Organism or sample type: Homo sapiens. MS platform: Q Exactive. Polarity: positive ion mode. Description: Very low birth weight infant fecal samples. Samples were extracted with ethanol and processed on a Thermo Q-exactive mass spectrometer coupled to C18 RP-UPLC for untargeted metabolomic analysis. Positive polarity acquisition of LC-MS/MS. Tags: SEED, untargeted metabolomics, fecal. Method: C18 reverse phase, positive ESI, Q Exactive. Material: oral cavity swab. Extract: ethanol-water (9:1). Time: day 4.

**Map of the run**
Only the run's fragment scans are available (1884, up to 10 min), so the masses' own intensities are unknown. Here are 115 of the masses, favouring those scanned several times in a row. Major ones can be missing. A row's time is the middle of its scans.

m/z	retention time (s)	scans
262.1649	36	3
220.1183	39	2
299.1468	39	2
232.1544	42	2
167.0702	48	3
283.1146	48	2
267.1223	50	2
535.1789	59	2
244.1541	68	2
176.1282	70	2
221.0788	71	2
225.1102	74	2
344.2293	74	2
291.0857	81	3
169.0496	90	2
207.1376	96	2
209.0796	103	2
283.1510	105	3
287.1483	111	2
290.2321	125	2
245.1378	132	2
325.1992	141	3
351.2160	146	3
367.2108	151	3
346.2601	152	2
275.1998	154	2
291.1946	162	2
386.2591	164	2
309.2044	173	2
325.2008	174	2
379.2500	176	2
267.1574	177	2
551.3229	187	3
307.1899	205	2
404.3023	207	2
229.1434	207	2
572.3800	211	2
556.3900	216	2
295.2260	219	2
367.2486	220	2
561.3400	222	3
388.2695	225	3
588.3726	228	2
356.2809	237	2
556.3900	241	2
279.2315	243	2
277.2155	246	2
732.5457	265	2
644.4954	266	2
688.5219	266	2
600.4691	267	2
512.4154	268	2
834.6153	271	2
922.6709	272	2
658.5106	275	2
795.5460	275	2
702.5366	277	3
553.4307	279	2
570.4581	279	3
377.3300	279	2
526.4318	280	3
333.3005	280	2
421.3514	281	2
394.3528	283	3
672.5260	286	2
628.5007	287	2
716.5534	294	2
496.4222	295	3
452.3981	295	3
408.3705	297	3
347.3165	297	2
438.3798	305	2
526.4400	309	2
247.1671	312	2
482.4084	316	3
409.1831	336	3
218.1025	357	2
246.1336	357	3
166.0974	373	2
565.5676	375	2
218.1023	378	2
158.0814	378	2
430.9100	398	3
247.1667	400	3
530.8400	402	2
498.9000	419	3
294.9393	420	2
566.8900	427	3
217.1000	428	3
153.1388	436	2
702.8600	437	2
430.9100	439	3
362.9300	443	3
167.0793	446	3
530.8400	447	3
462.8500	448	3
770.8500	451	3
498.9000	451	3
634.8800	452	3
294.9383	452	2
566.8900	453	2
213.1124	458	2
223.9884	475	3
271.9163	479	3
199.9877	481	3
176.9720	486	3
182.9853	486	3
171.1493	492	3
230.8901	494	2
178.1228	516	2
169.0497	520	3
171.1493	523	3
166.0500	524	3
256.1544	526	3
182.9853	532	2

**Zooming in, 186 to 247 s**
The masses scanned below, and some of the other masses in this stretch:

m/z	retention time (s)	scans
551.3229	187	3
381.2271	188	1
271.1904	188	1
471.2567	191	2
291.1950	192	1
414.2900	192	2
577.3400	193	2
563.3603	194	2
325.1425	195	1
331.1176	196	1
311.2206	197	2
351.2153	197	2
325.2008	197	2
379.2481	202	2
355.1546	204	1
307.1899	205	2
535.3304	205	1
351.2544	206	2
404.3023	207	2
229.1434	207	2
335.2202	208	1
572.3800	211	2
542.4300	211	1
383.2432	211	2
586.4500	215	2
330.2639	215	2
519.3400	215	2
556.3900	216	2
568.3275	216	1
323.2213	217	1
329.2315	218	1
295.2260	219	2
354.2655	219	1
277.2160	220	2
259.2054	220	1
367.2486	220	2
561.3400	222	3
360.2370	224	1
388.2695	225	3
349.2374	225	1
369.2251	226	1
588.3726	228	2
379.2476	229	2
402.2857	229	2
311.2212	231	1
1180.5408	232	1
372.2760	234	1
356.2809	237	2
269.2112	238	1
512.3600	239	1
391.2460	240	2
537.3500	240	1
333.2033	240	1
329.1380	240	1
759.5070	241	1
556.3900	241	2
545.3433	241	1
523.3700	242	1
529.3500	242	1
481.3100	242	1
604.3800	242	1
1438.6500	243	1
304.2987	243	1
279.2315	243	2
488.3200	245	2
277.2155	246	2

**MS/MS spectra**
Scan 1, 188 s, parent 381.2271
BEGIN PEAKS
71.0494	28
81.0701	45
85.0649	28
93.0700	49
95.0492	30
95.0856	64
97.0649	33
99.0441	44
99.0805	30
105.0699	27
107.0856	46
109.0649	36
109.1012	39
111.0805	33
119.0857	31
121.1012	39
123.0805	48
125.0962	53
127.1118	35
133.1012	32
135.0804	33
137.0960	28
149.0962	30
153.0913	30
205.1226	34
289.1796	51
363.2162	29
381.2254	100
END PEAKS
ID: Tentative composition C21H33O6+.
Annotated peaks: 71.0494 C4H7O+; 81.0701 C6H9+; 85.0649 C5H9O+; 93.0700 C7H9+; 95.0492 C6H7O+; 95.0856 C7H11+; 97.0649 C6H9O+; 99.0441 C5H7O2+; 99.0805 C6H11O+; 105.0699 C8H9+; 107.0856 C8H11+; 109.0649 C7H9O+; 109.1012 C8H13+; 111.0805 C7H11O+; 119.0857 C9H11+; 121.1012 C9H13+; 125.0962 C8H13O+; 127.1118 C8H15O+; 133.1012 C10H13+; 135.0804 C9H11O+; 137.0960 C9H13O+; 149.0962 C10H13O+; 153.0913 C9H13O2+; 205.1226 C13H17O2+; 289.1796 C18H25O3+; 363.2162 C21H31O5+; 381.2254 C21H33O6+ precursor

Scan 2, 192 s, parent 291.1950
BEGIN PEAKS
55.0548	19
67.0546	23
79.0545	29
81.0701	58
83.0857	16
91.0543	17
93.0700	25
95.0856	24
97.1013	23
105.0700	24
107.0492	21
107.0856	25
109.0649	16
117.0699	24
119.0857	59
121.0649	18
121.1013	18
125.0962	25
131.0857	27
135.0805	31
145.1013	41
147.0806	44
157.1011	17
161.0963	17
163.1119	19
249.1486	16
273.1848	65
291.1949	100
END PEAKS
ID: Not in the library, but it fragments like FA 18:4;O offset by -2.0157 = -H2. That gives C18H26O3 ([M+H]+). Probably two fewer hydrogens (one more ring or double bond); the site is not known. The formula is firmer than the structure.
Annotated peaks: 55.0548 C4H7+; 67.0546 C5H7+; 79.0545 C6H7+; 81.0701 C6H9+; 83.0857 C6H11+; 91.0543 C7H7+; 93.0700 C7H9+; 95.0856 C7H11+; 97.1013 C7H13+; 105.0700 C8H9+; 107.0492 C7H7O+; 107.0856 C8H11+; 109.0649 C7H9O+; 117.0699 C9H9+; 119.0857 C9H11+; 121.0649 C8H9O+; 121.1013 C9H13+; 125.0962 C8H13O+; 131.0857 C10H11+; 135.0805 C9H11O+; 145.1013 C11H13+; 147.0806 C10H11O+; 157.1011 C12H13+; 161.0963 C11H13O+; 163.1119 C11H15O+; 273.1848 C18H25O2+; 291.1949 C18H27O3+ precursor

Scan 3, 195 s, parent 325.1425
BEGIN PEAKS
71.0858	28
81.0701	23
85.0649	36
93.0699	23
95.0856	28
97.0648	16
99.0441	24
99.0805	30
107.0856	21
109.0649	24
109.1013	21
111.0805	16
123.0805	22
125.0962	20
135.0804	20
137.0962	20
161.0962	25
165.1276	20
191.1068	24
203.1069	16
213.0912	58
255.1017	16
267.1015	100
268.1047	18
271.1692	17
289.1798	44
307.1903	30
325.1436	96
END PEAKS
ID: Likely formula C20H20O4 ([M+H]+, ion C20H21O4+).
Annotated peaks: 71.0858 C5H11+; 81.0701 C6H9+; 85.0649 C5H9O+; 93.0699 C7H9+; 95.0856 C7H11+; 97.0648 C6H9O+; 99.0441 C5H7O2+; 99.0805 C6H11O+; 107.0856 C8H11+; 109.0649 C7H9O+; 109.1013 C8H13+; 111.0805 C7H11O+; 125.0962 C8H13O+; 135.0804 C9H11O+; 137.0962 C9H13O+; 161.0962 C11H13O+; 191.1068 C12H15O2+; 203.1069 C13H15O2+; 213.0912 C14H13O2+; 255.1017 C16H15O3+; 267.1015 C17H15O3+; 325.1436 C20H21O4+ precursor

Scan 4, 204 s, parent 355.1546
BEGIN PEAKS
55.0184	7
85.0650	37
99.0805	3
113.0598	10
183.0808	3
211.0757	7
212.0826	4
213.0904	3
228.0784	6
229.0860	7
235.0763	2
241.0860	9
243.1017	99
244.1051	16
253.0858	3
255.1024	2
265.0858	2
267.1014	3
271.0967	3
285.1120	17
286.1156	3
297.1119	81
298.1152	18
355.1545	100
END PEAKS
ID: The ion is C21H23O5+.
Annotated peaks: 55.0184 C3H3O+; 85.0650 C5H9O+; 113.0598 C6H9O2+; 211.0757 C14H11O2+; 229.0860 C14H13O3+; 241.0860 C15H13O3+; 243.1017 C15H15O3+; 285.1120 C17H17O4+; 297.1119 C18H17O4+; 355.1545 C21H23O5+ precursor

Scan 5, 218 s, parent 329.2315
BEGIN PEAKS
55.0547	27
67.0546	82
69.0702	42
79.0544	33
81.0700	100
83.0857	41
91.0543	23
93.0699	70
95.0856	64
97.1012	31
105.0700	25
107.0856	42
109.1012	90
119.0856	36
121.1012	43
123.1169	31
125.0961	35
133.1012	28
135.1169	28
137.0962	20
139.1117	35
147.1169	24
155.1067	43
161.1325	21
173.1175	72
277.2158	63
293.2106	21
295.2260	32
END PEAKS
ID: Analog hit: FA 18:1;O2 | [M+H-H2O]+ | delta +31.9898 | +O2. Ion formula C18H33O5+. The formula is firmer than the structure.
Annotated peaks: 55.0547 C4H7+; 67.0546 C5H7+; 69.0702 C5H9+; 79.0544 C6H7+; 81.0700 C6H9+; 83.0857 C6H11+; 91.0543 C7H7+; 93.0699 C7H9+; 95.0856 C7H11+; 97.1012 C7H13+; 105.0700 C8H9+; 107.0856 C8H11+; 109.1012 C8H13+; 119.0856 C9H11+; 121.1012 C9H13+; 123.1169 C9H15+; 125.0961 C8H13O+; 133.1012 C10H13+; 135.1169 C10H15+; 139.1117 C9H15O+; 147.1169 C11H15+; 155.1067 C9H15O2+; 161.1325 C12H17+; 293.2106 C18H29O3+

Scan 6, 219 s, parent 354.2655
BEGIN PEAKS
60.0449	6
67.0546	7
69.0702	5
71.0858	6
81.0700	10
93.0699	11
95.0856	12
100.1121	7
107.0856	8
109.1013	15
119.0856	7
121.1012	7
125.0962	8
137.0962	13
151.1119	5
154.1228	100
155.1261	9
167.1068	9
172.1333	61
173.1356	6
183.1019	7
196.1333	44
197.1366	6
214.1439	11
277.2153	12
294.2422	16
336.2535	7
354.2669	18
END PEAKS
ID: The ion is C20H36NO4+.
Annotated peaks: 60.0449 C2H6NO+; 67.0546 C5H7+; 69.0702 C5H9+; 71.0858 C5H11+; 81.0700 C6H9+; 93.0699 C7H9+; 95.0856 C7H11+; 100.1121 C6H14N+; 107.0856 C8H11+; 109.1013 C8H13+; 119.0856 C9H11+; 121.1012 C9H13+; 125.0962 C8H13O+; 137.0962 C9H13O+; 151.1119 C10H15O+; 154.1228 C9H16NO+; 167.1068 C10H15O2+; 172.1333 C9H18NO2+; 183.1019 C10H15O3+; 196.1333 C11H18NO2+; 214.1439 C11H20NO3+; 277.2153 C18H29O2+; 294.2422 C18H32NO2+; 336.2535 C20H34NO3+; 354.2669 C20H36NO4+ precursor

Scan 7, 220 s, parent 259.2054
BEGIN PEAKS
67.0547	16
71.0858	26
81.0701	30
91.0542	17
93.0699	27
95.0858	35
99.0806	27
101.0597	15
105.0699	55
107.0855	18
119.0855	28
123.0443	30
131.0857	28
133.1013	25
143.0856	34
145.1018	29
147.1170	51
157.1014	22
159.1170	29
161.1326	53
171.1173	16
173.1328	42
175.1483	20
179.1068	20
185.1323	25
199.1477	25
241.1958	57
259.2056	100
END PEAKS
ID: The ion is C18H27O+. Class: Fatty Acyls.
Annotated peaks: 67.0547 C5H7+; 71.0858 C5H11+; 81.0701 C6H9+; 91.0542 C7H7+; 93.0699 C7H9+; 95.0858 C7H11+; 99.0806 C6H11O+; 105.0699 C8H9+; 107.0855 C8H11+; 119.0855 C9H11+; 131.0857 C10H11+; 133.1013 C10H13+; 143.0856 C11H11+; 145.1018 C11H13+; 147.1170 C11H15+; 157.1014 C12H13+; 159.1170 C12H15+; 161.1326 C12H17+; 171.1173 C13H15+; 173.1328 C13H17+; 175.1483 C13H19+; 185.1323 C14H17+; 199.1477 C15H19+; 241.1958 C18H25+; 259.2056 C18H27O+ precursor

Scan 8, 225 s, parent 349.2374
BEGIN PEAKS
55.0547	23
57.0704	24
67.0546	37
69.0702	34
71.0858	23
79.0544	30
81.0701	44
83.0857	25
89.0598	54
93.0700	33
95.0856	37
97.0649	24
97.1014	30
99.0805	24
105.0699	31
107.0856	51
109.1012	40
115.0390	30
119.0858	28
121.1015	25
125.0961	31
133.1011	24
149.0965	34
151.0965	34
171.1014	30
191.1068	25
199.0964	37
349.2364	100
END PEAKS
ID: The ion is C21H33O4+.
Annotated peaks: 55.0547 C4H7+; 57.0704 C4H9+; 67.0546 C5H7+; 69.0702 C5H9+; 71.0858 C5H11+; 79.0544 C6H7+; 81.0701 C6H9+; 83.0857 C6H11+; 93.0700 C7H9+; 95.0856 C7H11+; 97.0649 C6H9O+; 97.1014 C7H13+; 99.0805 C6H11O+; 105.0699 C8H9+; 107.0856 C8H11+; 109.1012 C8H13+; 115.0390 C5H7O3+; 119.0858 C9H11+; 121.1015 C9H13+; 125.0961 C8H13O+; 133.1011 C10H13+; 149.0965 C10H13O+; 151.0965 C6H15O4+; 171.1014 C9H15O3+; 191.1068 C12H15O2+; 199.0964 C10H15O4+; 349.2364 C21H33O4+ precursor

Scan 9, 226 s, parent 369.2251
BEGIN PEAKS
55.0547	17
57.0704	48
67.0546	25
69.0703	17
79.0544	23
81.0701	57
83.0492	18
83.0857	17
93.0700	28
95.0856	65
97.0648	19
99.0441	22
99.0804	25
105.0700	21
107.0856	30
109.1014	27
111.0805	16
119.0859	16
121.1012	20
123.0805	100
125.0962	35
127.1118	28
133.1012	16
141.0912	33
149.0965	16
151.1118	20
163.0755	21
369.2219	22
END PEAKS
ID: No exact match. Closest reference: Sterebin A, CC(=O)C=CC1C(C)(O)C(O)C(O)C2C(C)(C)CCCC21C ([M+H]+ 311.2217), shifted by +58.0055 (+C2H2O2). Formula C20H32O6, [M+H]+. The scaffold is a hypothesis.
Annotated peaks: 55.0547 C4H7+; 57.0704 C4H9+; 67.0546 C5H7+; 69.0703 C5H9+; 79.0544 C6H7+; 81.0701 C6H9+; 83.0492 C5H7O+; 83.0857 C6H11+; 93.0700 C7H9+; 95.0856 C7H11+; 97.0648 C6H9O+; 99.0441 C5H7O2+; 105.0700 C8H9+; 107.0856 C8H11+; 109.1014 C8H13+; 111.0805 C7H11O+; 119.0859 C9H11+; 121.1012 C9H13+; 125.0962 C8H13O+; 133.1012 C10H13+; 141.0912 C8H13O2+; 149.0965 C10H13O+; 163.0755 C10H11O2+

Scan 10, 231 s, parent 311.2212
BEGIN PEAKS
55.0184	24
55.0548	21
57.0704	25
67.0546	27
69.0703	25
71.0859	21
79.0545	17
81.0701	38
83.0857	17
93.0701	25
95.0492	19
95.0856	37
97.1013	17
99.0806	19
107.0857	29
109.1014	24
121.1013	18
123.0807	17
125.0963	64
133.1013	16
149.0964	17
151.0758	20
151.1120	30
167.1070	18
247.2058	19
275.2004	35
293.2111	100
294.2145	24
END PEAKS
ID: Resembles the [M+H]+ spectrum of FA 18:2;O (m/z 297.2424); the precursor differs by +O -H2. That gives C18H30O4 ([M+H]+). Treat the relationship as a lead only.
Annotated peaks: 55.0184 C3H3O+; 55.0548 C4H7+; 57.0704 C4H9+; 67.0546 C5H7+; 69.0703 C5H9+; 71.0859 C5H11+; 79.0545 C6H7+; 81.0701 C6H9+; 83.0857 C6H11+; 93.0701 C7H9+; 95.0492 C6H7O+; 95.0856 C7H11+; 97.1013 C7H13+; 99.0806 C6H11O+; 107.0857 C8H11+; 109.1014 C8H13+; 121.1013 C9H13+; 125.0963 C8H13O+; 133.1013 C10H13+; 149.0964 C10H13O+; 151.1120 C10H15O+; 167.1070 C10H15O2+; 275.2004 C18H27O2+; 293.2111 C18H29O3+

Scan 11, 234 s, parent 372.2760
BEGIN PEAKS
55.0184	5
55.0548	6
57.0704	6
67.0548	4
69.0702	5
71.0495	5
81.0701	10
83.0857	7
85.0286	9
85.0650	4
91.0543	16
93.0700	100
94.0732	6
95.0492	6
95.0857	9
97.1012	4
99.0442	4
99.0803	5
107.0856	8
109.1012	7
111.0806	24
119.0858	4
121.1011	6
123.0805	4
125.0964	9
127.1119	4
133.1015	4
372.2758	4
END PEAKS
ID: Tentative composition C20H38NO5+.
Annotated peaks: 55.0184 C3H3O+; 55.0548 C4H7+; 57.0704 C4H9+; 67.0548 C5H7+; 69.0702 C5H9+; 71.0495 C4H7O+; 81.0701 C6H9+; 83.0857 C6H11+; 85.0286 C4H5O2+; 85.0650 C5H9O+; 91.0543 C7H7+; 93.0700 C7H9+; 95.0492 C6H7O+; 95.0857 C7H11+; 99.0442 C5H7O2+; 99.0803 C6H11O+; 107.0856 C8H11+; 109.1012 C8H13+; 111.0806 C7H11O+; 121.1011 C9H13+; 125.0964 C8H13O+; 127.1119 C8H15O+; 372.2758 C20H38NO5+ precursor

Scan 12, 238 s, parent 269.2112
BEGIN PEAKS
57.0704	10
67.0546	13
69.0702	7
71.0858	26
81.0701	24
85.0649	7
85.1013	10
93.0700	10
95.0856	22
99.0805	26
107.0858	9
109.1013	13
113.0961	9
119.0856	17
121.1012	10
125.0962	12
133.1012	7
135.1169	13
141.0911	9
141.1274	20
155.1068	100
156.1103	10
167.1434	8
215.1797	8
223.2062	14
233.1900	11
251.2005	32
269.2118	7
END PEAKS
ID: The ion is C16H29O3+.
Annotated peaks: 57.0704 C4H9+; 67.0546 C5H7+; 69.0702 C5H9+; 71.0858 C5H11+; 81.0701 C6H9+; 85.0649 C5H9O+; 85.1013 C6H13+; 93.0700 C7H9+; 95.0856 C7H11+; 99.0805 C6H11O+; 107.0858 C8H11+; 109.1013 C8H13+; 113.0961 C7H13O+; 119.0856 C9H11+; 121.1012 C9H13+; 125.0962 C8H13O+; 133.1012 C10H13+; 135.1169 C10H15+; 141.0911 C8H13O2+; 141.1274 C9H17O+; 155.1068 C9H15O2+; 167.1434 C11H19O+; 215.1797 C16H23+; 223.2062 C15H27O+; 233.1900 C16H25O+; 251.2005 C16H27O2+; 269.2118 C16H29O3+ precursor

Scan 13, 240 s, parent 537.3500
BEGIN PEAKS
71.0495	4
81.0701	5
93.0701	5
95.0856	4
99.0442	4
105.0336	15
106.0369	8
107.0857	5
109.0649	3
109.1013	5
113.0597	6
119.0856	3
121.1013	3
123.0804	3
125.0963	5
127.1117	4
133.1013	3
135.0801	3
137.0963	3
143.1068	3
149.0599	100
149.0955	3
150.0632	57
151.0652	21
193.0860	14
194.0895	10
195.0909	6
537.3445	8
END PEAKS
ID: Low-mass fragments fit 109.1013 C8H13+, 93.0701 C7H9+. Formula: undetermined. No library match.

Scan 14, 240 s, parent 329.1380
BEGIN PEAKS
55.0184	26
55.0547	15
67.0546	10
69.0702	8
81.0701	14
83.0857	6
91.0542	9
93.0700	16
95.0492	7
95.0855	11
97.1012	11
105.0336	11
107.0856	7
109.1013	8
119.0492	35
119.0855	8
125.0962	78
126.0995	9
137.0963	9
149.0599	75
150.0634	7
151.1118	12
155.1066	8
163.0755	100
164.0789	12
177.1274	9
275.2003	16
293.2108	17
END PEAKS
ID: Likely formula C19H20O5 ([M+H]+, ion C19H21O5+).
Annotated peaks: 55.0184 C3H3O+; 55.0547 C4H7+; 67.0546 C5H7+; 69.0702 C5H9+; 81.0701 C6H9+; 83.0857 C6H11+; 91.0542 C7H7+; 93.0700 C7H9+; 95.0492 C6H7O+; 95.0855 C7H11+; 97.1012 C7H13+; 105.0336 C7H5O+; 107.0856 C8H11+; 109.1013 C8H13+; 119.0492 C8H7O+; 119.0855 C9H11+; 125.0962 C8H13O+; 137.0963 C9H13O+; 149.0599 C9H9O2+; 151.1118 C10H15O+; 155.1066 C9H15O2+; 163.0755 C10H11O2+; 177.1274 C12H17O+

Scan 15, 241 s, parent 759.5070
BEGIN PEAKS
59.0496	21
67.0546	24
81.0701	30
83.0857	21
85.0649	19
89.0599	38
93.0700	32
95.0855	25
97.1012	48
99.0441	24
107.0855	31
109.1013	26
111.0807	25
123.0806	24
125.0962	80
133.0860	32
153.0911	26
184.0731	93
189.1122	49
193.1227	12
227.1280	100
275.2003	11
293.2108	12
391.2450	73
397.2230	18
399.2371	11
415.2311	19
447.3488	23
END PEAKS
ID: Low-mass fragments fit 111.0807 C7H11O+, 109.1013 C8H13+, 107.0855 C8H11+, 97.1012 C7H13+, 95.0855 C7H11+, 93.0700 C7H9+, 89.0599 C4H9O2+, 85.0649 C5H9O+, 83.0857 C6H11+, 81.0701 C6H9+, 67.0546 C5H7+, 59.0496 C3H7O+. Commonly read as 89.0599 (polyethylene glycol unit), though other structures fit. Formula: undetermined. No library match.

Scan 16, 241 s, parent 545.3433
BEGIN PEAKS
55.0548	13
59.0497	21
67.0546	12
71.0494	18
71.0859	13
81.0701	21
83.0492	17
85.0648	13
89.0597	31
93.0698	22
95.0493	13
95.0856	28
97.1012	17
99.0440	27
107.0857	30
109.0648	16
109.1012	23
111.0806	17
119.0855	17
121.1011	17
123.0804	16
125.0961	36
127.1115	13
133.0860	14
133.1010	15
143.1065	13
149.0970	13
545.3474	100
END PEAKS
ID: A weak lead: LPC 20:4, C28H50NO7P, [M+H]+. What was isolated is the M+1 isotope of that ion.

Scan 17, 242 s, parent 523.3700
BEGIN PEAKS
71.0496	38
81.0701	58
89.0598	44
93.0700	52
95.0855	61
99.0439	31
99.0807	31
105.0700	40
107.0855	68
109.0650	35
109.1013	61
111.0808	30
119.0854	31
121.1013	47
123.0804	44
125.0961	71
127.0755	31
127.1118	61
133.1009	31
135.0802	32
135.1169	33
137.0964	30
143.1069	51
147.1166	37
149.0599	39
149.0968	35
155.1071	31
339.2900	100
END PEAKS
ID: Low-mass fragments fit 155.1071 C9H15O2+, 149.0968 C10H13O+, 147.1166 C11H15+, 143.1069 C8H15O2+, 137.0964 C9H13O+, 135.1169 C10H15+, 133.1009 C10H13+, 127.0755 C7H11O2+, 121.1013 C9H13+, 119.0854 C9H11+, 111.0808 C7H11O+, 109.1013 C8H13+, 109.0650 C7H9O+, 107.0855 C8H11+, 105.0700 C8H9+, 99.0807 C6H11O+, 95.0855 C7H11+, 93.0700 C7H9+, 89.0598 C4H9O2+, 81.0701 C6H9+, 71.0496 C4H7O+. Commonly read as 89.0598 (polyethylene glycol unit), though other structures fit. Formula: undetermined. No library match.

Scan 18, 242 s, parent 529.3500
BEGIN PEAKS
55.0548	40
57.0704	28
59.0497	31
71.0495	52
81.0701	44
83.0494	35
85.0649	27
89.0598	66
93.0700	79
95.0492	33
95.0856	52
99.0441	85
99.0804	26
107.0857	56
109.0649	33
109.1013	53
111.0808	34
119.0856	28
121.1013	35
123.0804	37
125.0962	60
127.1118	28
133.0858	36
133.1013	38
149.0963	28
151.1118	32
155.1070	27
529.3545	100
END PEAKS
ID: Tentative composition C32H49O6+. This scan alone may not settle the call.
Annotated peaks: 55.0548 C4H7+; 57.0704 C4H9+; 59.0497 C3H7O+; 71.0495 C4H7O+; 81.0701 C6H9+; 83.0494 C5H7O+; 85.0649 C5H9O+; 93.0700 C7H9+; 95.0492 C6H7O+; 95.0856 C7H11+; 99.0441 C5H7O2+; 99.0804 C6H11O+; 107.0857 C8H11+; 109.0649 C7H9O+; 109.1013 C8H13+; 111.0808 C7H11O+; 119.0856 C9H11+; 121.1013 C9H13+; 125.0962 C8H13O+; 127.1118 C8H15O+; 133.1013 C10H13+; 149.0963 C10H13O+; 151.1118 C10H15O+; 155.1070 C9H15O2+; 529.3545 C32H49O6+ precursor

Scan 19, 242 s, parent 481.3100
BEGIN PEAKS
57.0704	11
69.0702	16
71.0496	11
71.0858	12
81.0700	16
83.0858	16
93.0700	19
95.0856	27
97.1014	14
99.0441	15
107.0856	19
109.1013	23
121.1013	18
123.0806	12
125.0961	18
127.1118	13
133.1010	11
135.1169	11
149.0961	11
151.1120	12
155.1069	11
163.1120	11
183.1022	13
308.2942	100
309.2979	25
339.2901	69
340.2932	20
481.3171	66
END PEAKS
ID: Likely formula C23H46NO7P ([M+H]+, ion C23H47NO7P+). Class: Glycerophospholipids. What was isolated is the M+1 isotope of that ion.

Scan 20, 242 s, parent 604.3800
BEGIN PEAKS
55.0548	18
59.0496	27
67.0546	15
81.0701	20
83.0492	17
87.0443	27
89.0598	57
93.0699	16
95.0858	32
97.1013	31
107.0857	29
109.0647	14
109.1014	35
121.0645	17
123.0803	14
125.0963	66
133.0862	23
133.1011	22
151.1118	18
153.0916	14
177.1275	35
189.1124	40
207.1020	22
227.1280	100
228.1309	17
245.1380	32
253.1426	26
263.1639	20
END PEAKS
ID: Low-mass fragments fit 133.1011 C10H13+, 133.0862 C6H13O3+, 125.0963 C8H13O+, 109.1014 C8H13+, 107.0857 C8H11+, 97.1013 C7H13+, 95.0858 C7H11+, 93.0699 C7H9+, 89.0598 C4H9O2+, 87.0443 C4H7O2+, 83.0492 C5H7O+, 81.0701 C6H9+, 67.0546 C5H7+, 59.0496 C3H7O+, 55.0548 C4H7+. Commonly read as 133.0862 (polyethylene glycol unit), 89.0598 (polyethylene glycol unit), though other structures fit. Candidate ion formulas, none certain: C32H55NNaO8+, score 0.11. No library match.

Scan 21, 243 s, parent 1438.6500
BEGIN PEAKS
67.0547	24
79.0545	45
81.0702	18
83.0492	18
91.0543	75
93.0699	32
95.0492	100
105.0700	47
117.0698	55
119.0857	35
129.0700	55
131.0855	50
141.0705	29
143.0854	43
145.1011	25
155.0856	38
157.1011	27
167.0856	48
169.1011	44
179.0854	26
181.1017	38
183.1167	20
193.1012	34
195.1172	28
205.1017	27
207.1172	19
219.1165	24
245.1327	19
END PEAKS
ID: Low-mass fragments fit 169.1011 C13H13+, 157.1011 C12H13+, 155.0856 C12H11+, 145.1011 C11H13+, 143.0854 C11H11+, 141.0705 C11H9+, 131.0855 C10H11+, 129.0700 C10H9+, 119.0857 C9H11+, 117.0698 C9H9+, 105.0700 C8H9+, 93.0699 C7H9+, 91.0543 C7H7+, 81.0702 C6H9+, 79.0545 C6H7+, 67.0547 C5H7+. Commonly read as 91.0543 (benzyl or tropylium), though other structures fit. Formula: undetermined. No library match.

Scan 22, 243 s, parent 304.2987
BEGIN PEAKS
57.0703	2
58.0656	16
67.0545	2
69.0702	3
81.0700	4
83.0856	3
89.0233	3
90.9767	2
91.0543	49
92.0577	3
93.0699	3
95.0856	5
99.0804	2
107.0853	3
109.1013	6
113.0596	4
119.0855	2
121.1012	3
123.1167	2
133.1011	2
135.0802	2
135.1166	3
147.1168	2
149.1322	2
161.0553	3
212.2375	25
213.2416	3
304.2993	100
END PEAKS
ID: [M]+ of C21H38N; probably Benzododecinium, CCCCCCCCCCCC[N+](C)(C)Cc1ccccc1 or a near isomer. Class: Benzene and substituted derivatives.
Chance of each structure for C21H38N [M]+: Benzododecinium, CCCCCCCCCCCC[N+](C)(C)Cc1ccccc1: 0.50; not listed: 0.50
Annotated peaks: 58.0656 C3H8N+; 69.0702 C5H9+; 81.0700 C6H9+; 83.0856 C6H11+; 91.0543 C7H7+; 93.0699 C7H9+; 95.0856 C7H11+; 107.0853 C8H11+; 109.1013 C8H13+; 119.0855 C9H11+; 121.1012 C9H13+; 123.1167 C9H15+; 135.1166 C10H15+; 212.2375 C14H30N+; 304.2993 C21H38N+ precursor

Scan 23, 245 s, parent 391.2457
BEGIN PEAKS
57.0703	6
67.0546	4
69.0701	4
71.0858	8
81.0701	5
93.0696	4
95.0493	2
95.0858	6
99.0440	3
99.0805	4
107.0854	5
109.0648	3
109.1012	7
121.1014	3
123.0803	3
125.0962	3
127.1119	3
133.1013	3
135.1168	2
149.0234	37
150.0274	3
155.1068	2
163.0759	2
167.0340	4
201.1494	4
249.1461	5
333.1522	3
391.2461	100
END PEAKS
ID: Tentative composition C21H36NaO5+.
Chance of each structure for C21H36O5 [M+Na]+: [(2R,4R)-2-acetyloxy-1-hydroxyheptadec-16-yn-4-yl] acetate, C#CCCCCCCCCCCCC(CC(CO)OC(C)=O)OC(C)=O: 0.14; not listed: 0.86
Annotated peaks: 57.0703 C4H9+; 67.0546 C5H7+; 69.0701 C5H9+; 71.0858 C5H11+; 81.0701 C6H9+; 93.0696 C7H9+; 95.0493 C6H7O+; 95.0858 C7H11+; 99.0440 C5H7O2+; 99.0805 C6H11O+; 107.0854 C8H11+; 109.0648 C7H9O+; 109.1012 C8H13+; 121.1014 C9H13+; 125.0962 C8H13O+; 127.1119 C8H15O+; 133.1013 C10H13+; 135.1168 C10H15+; 149.0234 C8H5O3+; 155.1068 C9H15O2+; 163.0759 C10H11O2+; 167.0340 C8H7O4+; 201.1494 C11H21O3+; 249.1461 C13H22NaO3+; 391.2461 C21H36NaO5+ precursor

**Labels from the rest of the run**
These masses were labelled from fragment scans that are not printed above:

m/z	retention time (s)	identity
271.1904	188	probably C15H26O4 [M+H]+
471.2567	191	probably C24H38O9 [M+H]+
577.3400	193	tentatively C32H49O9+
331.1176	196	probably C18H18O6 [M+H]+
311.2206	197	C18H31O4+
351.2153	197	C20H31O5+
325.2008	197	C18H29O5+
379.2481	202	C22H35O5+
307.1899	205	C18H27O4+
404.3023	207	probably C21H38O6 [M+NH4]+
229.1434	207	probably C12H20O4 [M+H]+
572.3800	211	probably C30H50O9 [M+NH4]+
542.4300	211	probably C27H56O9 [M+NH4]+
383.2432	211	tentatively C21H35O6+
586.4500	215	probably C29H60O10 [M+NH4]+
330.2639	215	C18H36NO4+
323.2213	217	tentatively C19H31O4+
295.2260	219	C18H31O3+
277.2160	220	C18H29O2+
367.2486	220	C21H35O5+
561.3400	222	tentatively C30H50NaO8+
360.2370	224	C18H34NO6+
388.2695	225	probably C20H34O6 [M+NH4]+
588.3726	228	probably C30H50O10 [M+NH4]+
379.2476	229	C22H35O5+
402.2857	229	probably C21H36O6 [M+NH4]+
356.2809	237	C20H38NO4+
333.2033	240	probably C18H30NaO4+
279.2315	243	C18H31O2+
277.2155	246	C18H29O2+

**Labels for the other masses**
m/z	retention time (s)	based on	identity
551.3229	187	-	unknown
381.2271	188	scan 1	tentatively C21H33O6+
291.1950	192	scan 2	probably C18H26O3 [M+H]+
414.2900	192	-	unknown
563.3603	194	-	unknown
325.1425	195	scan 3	probably C20H20O4 [M+H]+
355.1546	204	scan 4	C21H23O5+
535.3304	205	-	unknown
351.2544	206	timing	probably [M+H-2H2O]+ of the molecule that gives 404.3023 (C21H38O6)
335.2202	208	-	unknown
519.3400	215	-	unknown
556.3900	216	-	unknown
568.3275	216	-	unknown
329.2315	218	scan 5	C18H33O5+
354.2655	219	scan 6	C20H36NO4+
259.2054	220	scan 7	C18H27O+
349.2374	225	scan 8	C21H33O4+
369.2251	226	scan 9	probably C20H32O6 [M+H]+
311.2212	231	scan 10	probably C18H30O4 [M+H]+
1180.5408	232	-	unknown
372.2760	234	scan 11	tentatively C20H38NO5+
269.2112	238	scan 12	C16H29O3+
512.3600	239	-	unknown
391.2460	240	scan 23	tentatively C21H36NaO5+
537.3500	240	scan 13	unknown
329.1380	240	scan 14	probably C19H20O5 [M+H]+
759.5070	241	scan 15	unknown
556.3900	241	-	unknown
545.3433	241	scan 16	perhaps an isotope peak of C28H51NO7P+
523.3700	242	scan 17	unknown
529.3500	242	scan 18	tentatively C32H49O6+
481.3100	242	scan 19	perhaps an isotope peak of C23H47NO7P+
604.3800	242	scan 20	unknown
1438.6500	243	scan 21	unknown
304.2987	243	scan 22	likely Benzododecinium or an isomer, C21H38N [M]+, usually a lab contaminant
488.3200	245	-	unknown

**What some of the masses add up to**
- At 207 s, 2 masses probably come from one molecule, C21H38O6: 404.3023 [M+NH4]+ and 351.2544 [M+H-2H2O]+.